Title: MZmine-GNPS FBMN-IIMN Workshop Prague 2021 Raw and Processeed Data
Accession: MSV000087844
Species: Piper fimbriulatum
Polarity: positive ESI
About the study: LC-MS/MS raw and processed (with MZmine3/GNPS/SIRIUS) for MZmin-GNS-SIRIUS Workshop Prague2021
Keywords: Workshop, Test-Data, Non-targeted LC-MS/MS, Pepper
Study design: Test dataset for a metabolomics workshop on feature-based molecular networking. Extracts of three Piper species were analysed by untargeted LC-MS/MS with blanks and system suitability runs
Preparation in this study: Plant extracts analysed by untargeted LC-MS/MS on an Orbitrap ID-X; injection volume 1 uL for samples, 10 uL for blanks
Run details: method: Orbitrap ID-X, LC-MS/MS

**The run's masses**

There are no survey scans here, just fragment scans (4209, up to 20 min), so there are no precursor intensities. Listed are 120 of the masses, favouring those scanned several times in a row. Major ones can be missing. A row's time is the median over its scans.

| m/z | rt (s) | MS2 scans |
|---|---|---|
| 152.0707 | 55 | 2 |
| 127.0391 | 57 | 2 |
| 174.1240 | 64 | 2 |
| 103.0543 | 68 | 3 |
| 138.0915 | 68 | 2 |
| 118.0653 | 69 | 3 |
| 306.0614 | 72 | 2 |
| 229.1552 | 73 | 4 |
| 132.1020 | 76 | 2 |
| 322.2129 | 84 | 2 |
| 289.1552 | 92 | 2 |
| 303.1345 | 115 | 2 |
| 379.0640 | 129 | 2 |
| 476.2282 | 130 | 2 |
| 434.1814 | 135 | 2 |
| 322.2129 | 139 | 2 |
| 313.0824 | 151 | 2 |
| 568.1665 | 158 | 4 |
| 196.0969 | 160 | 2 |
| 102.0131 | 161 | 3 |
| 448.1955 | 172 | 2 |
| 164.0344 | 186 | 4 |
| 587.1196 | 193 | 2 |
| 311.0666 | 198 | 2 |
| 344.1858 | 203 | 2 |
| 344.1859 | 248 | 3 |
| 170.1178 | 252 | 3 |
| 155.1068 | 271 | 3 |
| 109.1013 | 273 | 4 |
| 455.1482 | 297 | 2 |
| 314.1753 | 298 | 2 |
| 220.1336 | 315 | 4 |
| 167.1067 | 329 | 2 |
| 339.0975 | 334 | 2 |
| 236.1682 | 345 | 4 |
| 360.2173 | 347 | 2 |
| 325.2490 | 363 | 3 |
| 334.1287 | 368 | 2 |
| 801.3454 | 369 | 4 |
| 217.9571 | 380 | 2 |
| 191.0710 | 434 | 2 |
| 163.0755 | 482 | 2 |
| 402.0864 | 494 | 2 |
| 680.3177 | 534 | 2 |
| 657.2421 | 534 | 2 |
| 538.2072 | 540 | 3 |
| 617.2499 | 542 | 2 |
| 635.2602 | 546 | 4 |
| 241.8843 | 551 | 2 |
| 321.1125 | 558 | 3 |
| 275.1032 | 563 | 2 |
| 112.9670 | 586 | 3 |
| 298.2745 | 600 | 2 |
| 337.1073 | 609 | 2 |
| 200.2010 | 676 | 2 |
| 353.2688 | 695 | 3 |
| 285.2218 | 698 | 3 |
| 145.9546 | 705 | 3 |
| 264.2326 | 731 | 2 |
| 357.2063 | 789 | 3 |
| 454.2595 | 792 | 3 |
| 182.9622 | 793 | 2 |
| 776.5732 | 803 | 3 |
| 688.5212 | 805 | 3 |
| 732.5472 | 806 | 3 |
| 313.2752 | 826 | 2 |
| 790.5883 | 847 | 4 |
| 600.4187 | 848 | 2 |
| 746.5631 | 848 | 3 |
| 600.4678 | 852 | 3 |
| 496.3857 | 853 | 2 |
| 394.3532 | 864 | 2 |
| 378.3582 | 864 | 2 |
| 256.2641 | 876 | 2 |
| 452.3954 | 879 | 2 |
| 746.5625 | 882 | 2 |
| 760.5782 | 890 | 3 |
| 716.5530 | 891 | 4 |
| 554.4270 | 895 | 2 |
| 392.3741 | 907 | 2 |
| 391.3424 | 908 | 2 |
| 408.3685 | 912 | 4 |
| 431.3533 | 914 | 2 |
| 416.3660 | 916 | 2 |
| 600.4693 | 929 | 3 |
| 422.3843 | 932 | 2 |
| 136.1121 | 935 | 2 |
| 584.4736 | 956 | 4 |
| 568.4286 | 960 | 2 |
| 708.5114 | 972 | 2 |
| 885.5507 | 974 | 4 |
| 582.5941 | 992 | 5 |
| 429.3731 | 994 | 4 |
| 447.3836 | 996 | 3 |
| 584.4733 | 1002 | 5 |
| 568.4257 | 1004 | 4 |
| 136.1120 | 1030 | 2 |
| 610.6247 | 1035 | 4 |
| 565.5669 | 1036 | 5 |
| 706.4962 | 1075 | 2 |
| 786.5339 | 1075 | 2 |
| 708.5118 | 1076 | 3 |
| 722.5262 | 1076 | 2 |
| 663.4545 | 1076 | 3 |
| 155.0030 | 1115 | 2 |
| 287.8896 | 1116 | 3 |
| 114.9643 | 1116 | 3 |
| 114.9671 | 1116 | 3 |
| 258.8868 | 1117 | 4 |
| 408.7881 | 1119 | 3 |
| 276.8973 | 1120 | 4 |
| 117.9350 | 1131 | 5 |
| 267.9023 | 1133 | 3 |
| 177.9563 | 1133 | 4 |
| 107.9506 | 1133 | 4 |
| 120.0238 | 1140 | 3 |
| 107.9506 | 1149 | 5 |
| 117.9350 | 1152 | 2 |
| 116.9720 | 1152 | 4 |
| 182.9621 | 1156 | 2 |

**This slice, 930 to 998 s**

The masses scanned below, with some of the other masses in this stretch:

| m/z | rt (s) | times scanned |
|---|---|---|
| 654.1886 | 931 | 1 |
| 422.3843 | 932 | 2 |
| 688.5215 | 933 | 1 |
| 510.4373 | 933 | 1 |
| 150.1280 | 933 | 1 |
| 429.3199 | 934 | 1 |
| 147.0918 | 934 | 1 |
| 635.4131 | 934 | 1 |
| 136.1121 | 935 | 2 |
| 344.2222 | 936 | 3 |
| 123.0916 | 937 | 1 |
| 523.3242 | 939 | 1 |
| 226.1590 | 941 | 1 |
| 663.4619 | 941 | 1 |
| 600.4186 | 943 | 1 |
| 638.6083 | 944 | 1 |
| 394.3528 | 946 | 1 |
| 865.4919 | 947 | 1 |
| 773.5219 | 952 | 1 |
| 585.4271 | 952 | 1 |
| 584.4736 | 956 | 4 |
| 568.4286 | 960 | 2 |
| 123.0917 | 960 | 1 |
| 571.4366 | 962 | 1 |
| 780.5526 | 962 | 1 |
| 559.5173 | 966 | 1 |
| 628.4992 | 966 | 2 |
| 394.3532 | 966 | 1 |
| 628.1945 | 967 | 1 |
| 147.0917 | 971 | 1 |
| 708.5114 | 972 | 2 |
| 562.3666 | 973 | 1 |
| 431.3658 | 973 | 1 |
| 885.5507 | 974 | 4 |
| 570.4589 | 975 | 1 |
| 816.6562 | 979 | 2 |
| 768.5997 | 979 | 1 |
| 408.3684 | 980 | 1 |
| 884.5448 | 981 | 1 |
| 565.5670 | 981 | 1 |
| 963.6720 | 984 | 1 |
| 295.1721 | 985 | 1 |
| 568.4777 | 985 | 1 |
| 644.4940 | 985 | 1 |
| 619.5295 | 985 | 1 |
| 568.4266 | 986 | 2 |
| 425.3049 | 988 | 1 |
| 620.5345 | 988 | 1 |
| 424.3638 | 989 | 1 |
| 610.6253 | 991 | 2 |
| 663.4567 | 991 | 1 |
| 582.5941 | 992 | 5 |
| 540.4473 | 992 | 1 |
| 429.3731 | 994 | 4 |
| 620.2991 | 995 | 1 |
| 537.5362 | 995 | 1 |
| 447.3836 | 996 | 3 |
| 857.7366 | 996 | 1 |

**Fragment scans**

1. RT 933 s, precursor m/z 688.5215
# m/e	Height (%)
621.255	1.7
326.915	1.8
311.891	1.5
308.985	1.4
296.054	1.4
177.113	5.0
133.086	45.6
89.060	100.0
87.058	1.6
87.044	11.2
Likely formula C34H70O12 ([M+NH4]+, ion C34H74NO12+). Estimated probability 0.87.
Candidates for C34H70O12 [M+NH4]+, with the chance of each:
- CCCCCCCCCCCCOCCOCCOCCOCCOCCOCCOCCOCCOCCOCCOCCO (0.36)
- CCCCCCCCCCC(C)OCCOCCOCCOCCOCCOCCOCCOCCOCCOCCOCCO (in silico) (0.04)
- other (0.60)
Fragment ions:
- m/z 87.044 C4H7O2+
- m/z 89.060 C4H9O2+
- m/z 133.086 C6H13O3+

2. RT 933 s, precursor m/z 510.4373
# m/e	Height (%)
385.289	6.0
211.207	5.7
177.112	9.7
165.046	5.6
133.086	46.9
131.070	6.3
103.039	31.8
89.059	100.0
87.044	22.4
[M+NH4]+ of C27H56O7; a weak lead is CCCCCCCCCCCCCCCOCCOCCOCCOCCOCCOCCO or something close to it. Estimated probability 0.68.
Fragment ions:
- m/z 87.044 C4H7O2+
- m/z 103.039 C4H7O3+
- m/z 131.070 C6H11O3+

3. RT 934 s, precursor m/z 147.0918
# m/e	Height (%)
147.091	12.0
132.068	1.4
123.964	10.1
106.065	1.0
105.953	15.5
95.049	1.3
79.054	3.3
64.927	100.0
Ion formula probably C9H11N2+. This spectrum alone may not be enough to confirm it. Much of the strong signal is not assigned to this ion.

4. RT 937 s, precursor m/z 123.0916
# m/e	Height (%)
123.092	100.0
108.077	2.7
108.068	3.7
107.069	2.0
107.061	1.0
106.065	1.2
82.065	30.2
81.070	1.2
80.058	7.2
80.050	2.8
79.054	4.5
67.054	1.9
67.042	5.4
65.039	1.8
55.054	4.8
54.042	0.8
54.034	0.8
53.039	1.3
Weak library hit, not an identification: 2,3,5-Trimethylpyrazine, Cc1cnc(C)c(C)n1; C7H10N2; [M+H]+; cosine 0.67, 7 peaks. Candidate ion formulas, none certain: C7H11N2+ 0.82. If right, neutral C7H10N2, [M+H]+. Under C7H11N2+: fragment formulas: 106.065 C7H8N+, 82.065 C5H8N+, 80.050 C5H6N+, 79.054 C6H7+, 67.054 C5H7+, 65.039 C5H5+, 55.054 C4H7+, 53.039 C4H5+.

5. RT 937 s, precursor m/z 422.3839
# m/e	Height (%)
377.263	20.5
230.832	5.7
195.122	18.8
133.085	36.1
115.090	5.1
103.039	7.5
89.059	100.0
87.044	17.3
Likely formula C23H48O5 ([M+NH4]+, ion C23H52NO5+). Estimated probability 0.76.
Candidates for C23H48O5 [M+NH4]+, with the chance of each:
- 2-[2-[2-(2-pentadecoxyethoxy)ethoxy]ethoxy]ethanol, CCCCCCCCCCCCCCCOCCOCCOCCOCCO (0.43)
- other (0.57)
Fragment ions:
- m/z 87.044 C4H7O2+
- m/z 103.039 C4H7O3+
- m/z 195.122 C8H19O5+

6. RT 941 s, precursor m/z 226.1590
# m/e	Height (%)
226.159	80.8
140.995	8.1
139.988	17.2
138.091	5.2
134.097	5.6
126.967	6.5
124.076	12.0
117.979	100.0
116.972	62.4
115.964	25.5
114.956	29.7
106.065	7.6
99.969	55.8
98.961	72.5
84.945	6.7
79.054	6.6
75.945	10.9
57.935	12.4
Fragments with one fitting formula: 134.097 C9H12N+, 106.065 C7H8N+, 79.054 C6H7+.

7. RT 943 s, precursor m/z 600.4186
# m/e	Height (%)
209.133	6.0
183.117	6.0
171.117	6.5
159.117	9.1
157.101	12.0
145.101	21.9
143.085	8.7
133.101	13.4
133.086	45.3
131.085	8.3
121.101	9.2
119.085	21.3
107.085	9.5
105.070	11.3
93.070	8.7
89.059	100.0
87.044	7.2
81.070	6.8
Fragments with one fitting formula: 171.117 C13H15+, 159.117 C12H15+, 157.101 C12H13+, 145.101 C11H13+, 143.085 C11H11+, 133.101 C10H13+, 133.086 C6H13O3+, 131.085 C10H11+, 121.101 C9H13+, 119.085 C9H11+, 107.085 C8H11+, 105.070 C8H9+, 93.070 C7H9+, 89.059 C4H9O2+, 87.044 C4H7O2+, 81.070 C6H9+. Possible markers: 133.086 (polyethylene glycol unit), 89.059 (polyethylene glycol unit).

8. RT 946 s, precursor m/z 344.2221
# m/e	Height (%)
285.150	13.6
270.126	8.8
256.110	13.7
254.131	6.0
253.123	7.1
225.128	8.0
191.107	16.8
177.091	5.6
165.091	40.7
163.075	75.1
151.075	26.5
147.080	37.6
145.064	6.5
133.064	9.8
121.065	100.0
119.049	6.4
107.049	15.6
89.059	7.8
Ion formula probably C21H30NO3+. Estimated probability 0.64.
Fragment ions:
- m/z 107.049 C7H7O+
- m/z 119.049 C8H7O+
- m/z 121.065 C8H9O+
- m/z 133.064 C9H9O+
- m/z 145.064 C10H9O+
- m/z 147.080 C10H11O+
- m/z 151.075 C9H11O2+
- m/z 163.075 C10H11O2+
- m/z 165.091 C10H13O2+
- m/z 177.091 C11H13O2+
- m/z 191.107 C12H15O2+

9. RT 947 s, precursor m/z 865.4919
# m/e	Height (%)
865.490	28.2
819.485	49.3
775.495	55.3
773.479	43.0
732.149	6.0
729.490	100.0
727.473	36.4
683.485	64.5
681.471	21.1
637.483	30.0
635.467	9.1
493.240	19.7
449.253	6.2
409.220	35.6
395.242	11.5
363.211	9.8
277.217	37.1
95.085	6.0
Losses from the precursor: CH2O2 to 819.485. Fragments with one fitting formula: 95.085 C7H11+.

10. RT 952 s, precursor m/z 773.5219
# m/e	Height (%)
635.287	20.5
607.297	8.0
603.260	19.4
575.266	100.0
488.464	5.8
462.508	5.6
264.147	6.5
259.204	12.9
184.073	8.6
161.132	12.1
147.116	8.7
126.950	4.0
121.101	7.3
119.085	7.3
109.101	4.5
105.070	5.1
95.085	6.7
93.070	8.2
Ion formula probably C45H73O10+. Much of the strong signal is not assigned to this ion.

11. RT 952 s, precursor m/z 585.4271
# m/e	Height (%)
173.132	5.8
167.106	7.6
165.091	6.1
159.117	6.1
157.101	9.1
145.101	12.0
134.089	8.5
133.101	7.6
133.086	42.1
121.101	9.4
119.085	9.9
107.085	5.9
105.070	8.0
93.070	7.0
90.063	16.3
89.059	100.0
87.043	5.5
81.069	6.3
Fragments with one fitting formula: 173.132 C13H17+, 167.106 C10H15O2+, 159.117 C12H15+, 157.101 C12H13+, 145.101 C11H13+, 133.101 C10H13+, 133.086 C6H13O3+, 121.101 C9H13+, 119.085 C9H11+, 107.085 C8H11+, 105.070 C8H9+, 93.070 C7H9+, 89.059 C4H9O2+, 87.043 C4H7O2+, 81.069 C6H9+. Possible markers: 133.086 (polyethylene glycol unit), 89.059 (polyethylene glycol unit).

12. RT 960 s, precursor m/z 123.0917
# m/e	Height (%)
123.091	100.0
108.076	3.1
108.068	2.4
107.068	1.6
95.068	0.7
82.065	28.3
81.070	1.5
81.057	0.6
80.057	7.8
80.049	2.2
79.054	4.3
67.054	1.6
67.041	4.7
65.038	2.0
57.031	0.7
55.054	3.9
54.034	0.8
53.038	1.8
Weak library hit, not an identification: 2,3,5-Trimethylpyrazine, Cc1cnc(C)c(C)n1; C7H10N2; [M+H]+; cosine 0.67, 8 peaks. Candidate ion formulas, none certain: C7H11N2+ 0.47. Fragments with one fitting formula: 82.065 C5H8N+, 81.070 C6H9+, 80.049 C5H6N+, 79.054 C6H7+, 67.054 C5H7+, 65.038 C5H5+, 55.054 C4H7+, 53.038 C4H5+.

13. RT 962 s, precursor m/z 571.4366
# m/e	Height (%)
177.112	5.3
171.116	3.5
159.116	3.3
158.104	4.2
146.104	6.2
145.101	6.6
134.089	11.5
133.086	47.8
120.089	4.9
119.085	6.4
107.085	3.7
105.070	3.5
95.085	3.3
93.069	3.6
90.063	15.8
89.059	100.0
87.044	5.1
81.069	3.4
Fragments with one fitting formula: 145.101 C11H13+, 133.086 C6H13O3+, 119.085 C9H11+, 89.059 C4H9O2+, 87.044 C4H7O2+. Possible markers: 133.086 (polyethylene glycol unit), 89.059 (polyethylene glycol unit).

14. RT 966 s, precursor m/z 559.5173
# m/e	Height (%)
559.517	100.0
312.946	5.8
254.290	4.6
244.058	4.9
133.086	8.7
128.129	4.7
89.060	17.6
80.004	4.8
Likely formula C34H68N2O2 ([M+Na]+, ion C34H68N2NaO2+). This ion alone may not settle the call. Estimated probability 0.78.

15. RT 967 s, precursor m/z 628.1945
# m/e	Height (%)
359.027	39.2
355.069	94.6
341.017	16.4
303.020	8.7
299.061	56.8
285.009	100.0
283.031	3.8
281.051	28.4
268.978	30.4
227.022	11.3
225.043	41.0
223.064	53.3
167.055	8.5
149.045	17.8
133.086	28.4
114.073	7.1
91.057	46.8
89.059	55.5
Fragments with one fitting formula: 133.086 C6H13O3+, 89.059 C4H9O2+. Possible markers: 133.086 (polyethylene glycol unit), 89.059 (polyethylene glycol unit).

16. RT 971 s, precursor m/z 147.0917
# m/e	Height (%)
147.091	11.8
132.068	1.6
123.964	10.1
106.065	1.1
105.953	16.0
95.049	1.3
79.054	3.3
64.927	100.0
Ion formula probably C9H11N2+. This spectrum alone may not be enough to confirm it. Much of the strong signal is not assigned to this ion.

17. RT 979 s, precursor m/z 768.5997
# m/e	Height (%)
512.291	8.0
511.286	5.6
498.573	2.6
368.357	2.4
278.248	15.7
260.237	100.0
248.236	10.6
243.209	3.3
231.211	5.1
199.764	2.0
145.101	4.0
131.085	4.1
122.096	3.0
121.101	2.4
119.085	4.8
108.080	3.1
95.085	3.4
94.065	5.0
A weak lead: HexCer 38:3;O3, C44H81NO9, [M+H]+. Estimated probability 0.81.
Fragment ions:
- m/z 94.065 C6H8N+
- m/z 119.085 C9H11+
- m/z 131.085 C10H11+
- m/z 145.101 C11H13+
- m/z 231.211 C17H27+
- m/z 248.236 C17H30N+
- m/z 260.237 C18H30N+

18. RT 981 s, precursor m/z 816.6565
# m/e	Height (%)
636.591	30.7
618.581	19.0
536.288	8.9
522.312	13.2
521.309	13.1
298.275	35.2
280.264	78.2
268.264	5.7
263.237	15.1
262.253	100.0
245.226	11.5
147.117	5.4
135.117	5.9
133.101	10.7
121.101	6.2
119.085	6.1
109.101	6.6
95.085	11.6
Probably HexCer 40:1;O4, C46H89NO10, as [M+H]+. Estimated probability 0.90.
Fragment ions:
- m/z 95.085 C7H11+
- m/z 109.101 C8H13+
- m/z 119.085 C9H11+
- m/z 121.101 C9H13+
- m/z 133.101 C10H13+
- m/z 135.117 C10H15+
- m/z 147.117 C11H15+
- m/z 245.226 C18H29+
- m/z 262.253 C18H32N+
- m/z 263.237 C18H31O+
- m/z 280.264 C18H34NO+
- m/z 618.581 C40H76NO3+
- m/z 636.591 C40H78NO4+

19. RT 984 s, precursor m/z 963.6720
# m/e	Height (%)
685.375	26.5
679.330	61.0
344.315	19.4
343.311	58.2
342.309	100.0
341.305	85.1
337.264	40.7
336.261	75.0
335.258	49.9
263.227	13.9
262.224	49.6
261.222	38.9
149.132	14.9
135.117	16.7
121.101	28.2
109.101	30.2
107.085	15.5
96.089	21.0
Fragments with one fitting formula: 149.132 C11H17+, 135.117 C10H15+, 121.101 C9H13+, 109.101 C8H13+, 107.085 C8H11+.

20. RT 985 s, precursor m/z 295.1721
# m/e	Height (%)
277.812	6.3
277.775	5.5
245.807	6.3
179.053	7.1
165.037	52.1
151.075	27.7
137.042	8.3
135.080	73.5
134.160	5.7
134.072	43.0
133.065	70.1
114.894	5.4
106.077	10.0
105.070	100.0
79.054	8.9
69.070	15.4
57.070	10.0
Ion formula probably C17H27O2S+. Estimated probability 0.79.
Fragment ions:
- m/z 57.070 C4H9+
- m/z 69.070 C5H9+
- m/z 79.054 C6H7+
- m/z 105.070 C8H9+
- m/z 133.065 C9H9O+
- m/z 134.072 C9H10O+•
- m/z 135.080 C9H11O+
- m/z 137.042 C8H9S+
- m/z 151.075 C9H11O2+
- m/z 165.037 C9H9OS+
- m/z 179.053 C10H11OS+

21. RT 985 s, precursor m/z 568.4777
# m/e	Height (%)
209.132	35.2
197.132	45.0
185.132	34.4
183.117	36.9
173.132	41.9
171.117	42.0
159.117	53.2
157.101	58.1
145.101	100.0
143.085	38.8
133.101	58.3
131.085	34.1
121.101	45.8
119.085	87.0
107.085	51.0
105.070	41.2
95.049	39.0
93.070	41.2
Ion formula probably C30H66NO8+. This spectrum alone may not be enough to confirm it. Estimated probability 0.54.
Candidates for C30H62O8 [M+NH4]+, with the chance of each:
- CCCCCCCCCCCCCCCCOCCOCCOCCOCCOCCOCCOCCO (0.12)
- other (0.88)
Fragment ions:
- m/z 93.070 C7H9+
- m/z 95.049 C6H7O+
- m/z 105.070 C8H9+
- m/z 107.085 C8H11+
- m/z 119.085 C9H11+
- m/z 121.101 C9H13+
- m/z 131.085 C10H11+
- m/z 133.101 C10H13+
- m/z 143.085 C11H11+
- m/z 145.101 C11H13+
- m/z 157.101 C12H13+
- m/z 159.117 C12H15+
- m/z 171.117 C13H15+
- m/z 173.132 C13H17+
- m/z 183.117 C14H15+
- m/z 185.132 C14H17+
- m/z 197.132 C15H17+
- m/z 209.132 C16H17+

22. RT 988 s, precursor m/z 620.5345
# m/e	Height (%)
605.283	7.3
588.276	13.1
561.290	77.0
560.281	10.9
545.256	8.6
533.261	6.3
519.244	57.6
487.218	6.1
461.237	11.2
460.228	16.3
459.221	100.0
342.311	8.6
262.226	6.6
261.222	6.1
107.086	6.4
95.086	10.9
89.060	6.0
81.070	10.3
Ion formula C39H71O5+; adduct and structure open. The selected precursor is its M+1 isotope peak.

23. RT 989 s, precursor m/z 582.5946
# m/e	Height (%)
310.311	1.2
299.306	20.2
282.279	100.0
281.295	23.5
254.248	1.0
[M+NH4]+ of C36H72N2O2; a weak lead is N-[2-(hexadecanoylamino)ethyl]octadecanamide, CCCCCCCCCCCCCCCCCC(=O)NCCNC(=O)CCCCCCCCCCCCCCC or something close to it. Estimated probability 0.50.
Candidates for C36H72N2O2 [M+NH4]+, with the chance of each:
- N-[2-(hexadecanoylamino)ethyl]octadecanamide, CCCCCCCCCCCCCCCCCC(=O)NCCNC(=O)CCCCCCCCCCCCCCC (0.39)
- other (0.61)
Fragment ions:
- m/z 281.295 C18H37N2+
- m/z 282.279 C18H36NO+
- m/z 299.306 C18H39N2O+

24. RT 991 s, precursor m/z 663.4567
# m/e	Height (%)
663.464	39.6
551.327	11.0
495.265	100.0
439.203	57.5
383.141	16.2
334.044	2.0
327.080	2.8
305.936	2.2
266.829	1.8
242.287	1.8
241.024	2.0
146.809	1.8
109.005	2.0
[M+H]+ of C42H63O4P; probably Tris(2,4-di-tert-butylphenyl)phosphate, CC(C)(C)c1ccc(OP(=O)(Oc2ccc(C(C)(C)C)cc2C(C)(C)C)Oc2ccc(C(C)(C)C)cc2C(C)(C)C)c(C(C)(C)C)c1 or a near isomer. Estimated probability 0.83.
Candidates for C42H63O4P [M+H]+, with the chance of each:
- Tris(2,4-di-tert-butylphenyl)phosphate, CC(C)(C)c1ccc(OP(=O)(Oc2ccc(C(C)(C)C)cc2C(C)(C)C)Oc2ccc(C(C)(C)C)cc2C(C)(C)C)c(C(C)(C)C)c1 (0.43)
- tris(3,5-ditert-butylphenyl) phosphate, CC(C)(C)c1cc(OP(=O)(Oc2cc(C(C)(C)C)cc(C(C)(C)C)c2)Oc2cc(C(C)(C)C)cc(C(C)(C)C)c2)cc(C(C)(C)C)c1 (0.03)
- other (0.54)
Fragment ions:
- m/z 383.141 C22H24O4P+
- m/z 439.203 C26H32O4P+
- m/z 495.265 C30H40O4P+
- m/z 551.327 C34H48O4P+

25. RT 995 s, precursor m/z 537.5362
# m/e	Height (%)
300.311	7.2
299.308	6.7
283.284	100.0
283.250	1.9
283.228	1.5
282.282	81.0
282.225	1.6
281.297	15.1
Ion formula probably C34H69N2O2+. This scan alone may not settle the call.

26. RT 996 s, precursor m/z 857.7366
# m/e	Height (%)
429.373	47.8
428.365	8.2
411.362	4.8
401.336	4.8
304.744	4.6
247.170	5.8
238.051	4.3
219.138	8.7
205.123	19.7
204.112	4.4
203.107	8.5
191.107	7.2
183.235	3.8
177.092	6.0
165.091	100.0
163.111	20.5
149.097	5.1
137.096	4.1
Fragments with one fitting formula: 165.091 C10H13O2+, 163.111 C11H15O+.

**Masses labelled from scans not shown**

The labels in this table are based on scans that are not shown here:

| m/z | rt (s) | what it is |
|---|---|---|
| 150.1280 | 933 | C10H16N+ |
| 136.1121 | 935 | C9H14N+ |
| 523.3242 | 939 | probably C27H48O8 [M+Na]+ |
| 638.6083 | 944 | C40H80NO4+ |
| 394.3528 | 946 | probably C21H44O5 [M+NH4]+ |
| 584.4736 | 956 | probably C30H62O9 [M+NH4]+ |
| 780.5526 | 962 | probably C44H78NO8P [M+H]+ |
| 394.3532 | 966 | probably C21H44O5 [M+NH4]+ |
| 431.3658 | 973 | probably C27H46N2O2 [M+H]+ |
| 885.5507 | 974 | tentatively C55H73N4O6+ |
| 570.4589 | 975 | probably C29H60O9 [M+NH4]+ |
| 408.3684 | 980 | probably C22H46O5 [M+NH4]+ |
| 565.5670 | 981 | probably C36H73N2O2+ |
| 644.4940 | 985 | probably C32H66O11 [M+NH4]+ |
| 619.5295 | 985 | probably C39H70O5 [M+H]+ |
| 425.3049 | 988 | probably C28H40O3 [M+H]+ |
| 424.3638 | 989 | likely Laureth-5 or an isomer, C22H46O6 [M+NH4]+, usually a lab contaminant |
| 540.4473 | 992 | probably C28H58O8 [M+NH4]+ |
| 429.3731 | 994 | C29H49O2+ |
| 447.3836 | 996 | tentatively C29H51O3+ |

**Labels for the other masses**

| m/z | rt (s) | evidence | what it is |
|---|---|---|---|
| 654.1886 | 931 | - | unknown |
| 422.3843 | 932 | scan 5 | probably C23H48O5 [M+NH4]+ |
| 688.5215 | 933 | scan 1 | probably C34H70O12 [M+NH4]+ |
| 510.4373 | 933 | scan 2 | tentatively CCCCCCCCCCCCCCCOCCOCCOCCOCCOCCOCCO or an isomer, C27H56O7 [M+NH4]+, usually a lab contaminant |
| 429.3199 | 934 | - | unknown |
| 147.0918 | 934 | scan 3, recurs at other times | tentatively C9H11N2+ (the spectrum may be mixed) (perhaps background, or a peak's tail) |
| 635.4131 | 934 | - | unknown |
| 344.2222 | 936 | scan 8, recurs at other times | tentatively C21H30NO3+ (perhaps background, or a peak's tail) |
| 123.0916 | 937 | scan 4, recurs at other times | unknown (perhaps background, or a peak's tail) |
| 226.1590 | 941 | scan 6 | unknown |
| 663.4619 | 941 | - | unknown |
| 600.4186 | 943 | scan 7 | unknown |
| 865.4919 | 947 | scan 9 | unknown |
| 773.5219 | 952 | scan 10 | tentatively C45H73O10+ (the spectrum may be mixed) |
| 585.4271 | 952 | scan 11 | unknown |
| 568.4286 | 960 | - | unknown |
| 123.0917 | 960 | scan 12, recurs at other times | unknown (perhaps background, or a peak's tail) |
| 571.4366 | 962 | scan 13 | unknown |
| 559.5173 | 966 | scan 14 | probably C34H68N2O2 [M+Na]+ |
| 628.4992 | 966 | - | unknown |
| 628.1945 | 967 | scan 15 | unknown |
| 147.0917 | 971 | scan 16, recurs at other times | tentatively C9H11N2+ (the spectrum may be mixed) (perhaps background, or a peak's tail) |
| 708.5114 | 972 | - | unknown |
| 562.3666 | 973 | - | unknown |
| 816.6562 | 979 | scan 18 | likely HexCer 40:1;O4, C46H89NO10 [M+H]+ |
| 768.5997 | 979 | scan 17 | tentatively HexCer 38:3;O3, C44H81NO9 [M+H]+ |
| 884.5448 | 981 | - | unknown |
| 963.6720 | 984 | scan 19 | unknown |
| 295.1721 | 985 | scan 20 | tentatively C17H27O2S+ |
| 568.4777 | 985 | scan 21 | tentatively C30H66NO8+ |
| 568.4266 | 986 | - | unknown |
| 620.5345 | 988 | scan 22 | perhaps an isotope peak of C39H71O5+ |
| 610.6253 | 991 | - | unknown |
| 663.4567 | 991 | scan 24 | likely Tris(2,4-di-tert-butylphenyl)phosphate or an isomer, C42H63O4P [M+H]+, usually a lab contaminant |
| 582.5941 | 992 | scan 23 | tentatively N-[2-(hexadecanoylamino)ethyl]octadecanamide or an isomer, C36H72N2O2 [M+NH4]+, usually a lab contaminant |
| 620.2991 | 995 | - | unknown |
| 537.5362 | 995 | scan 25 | tentatively C34H69N2O2+ |
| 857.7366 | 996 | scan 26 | unknown |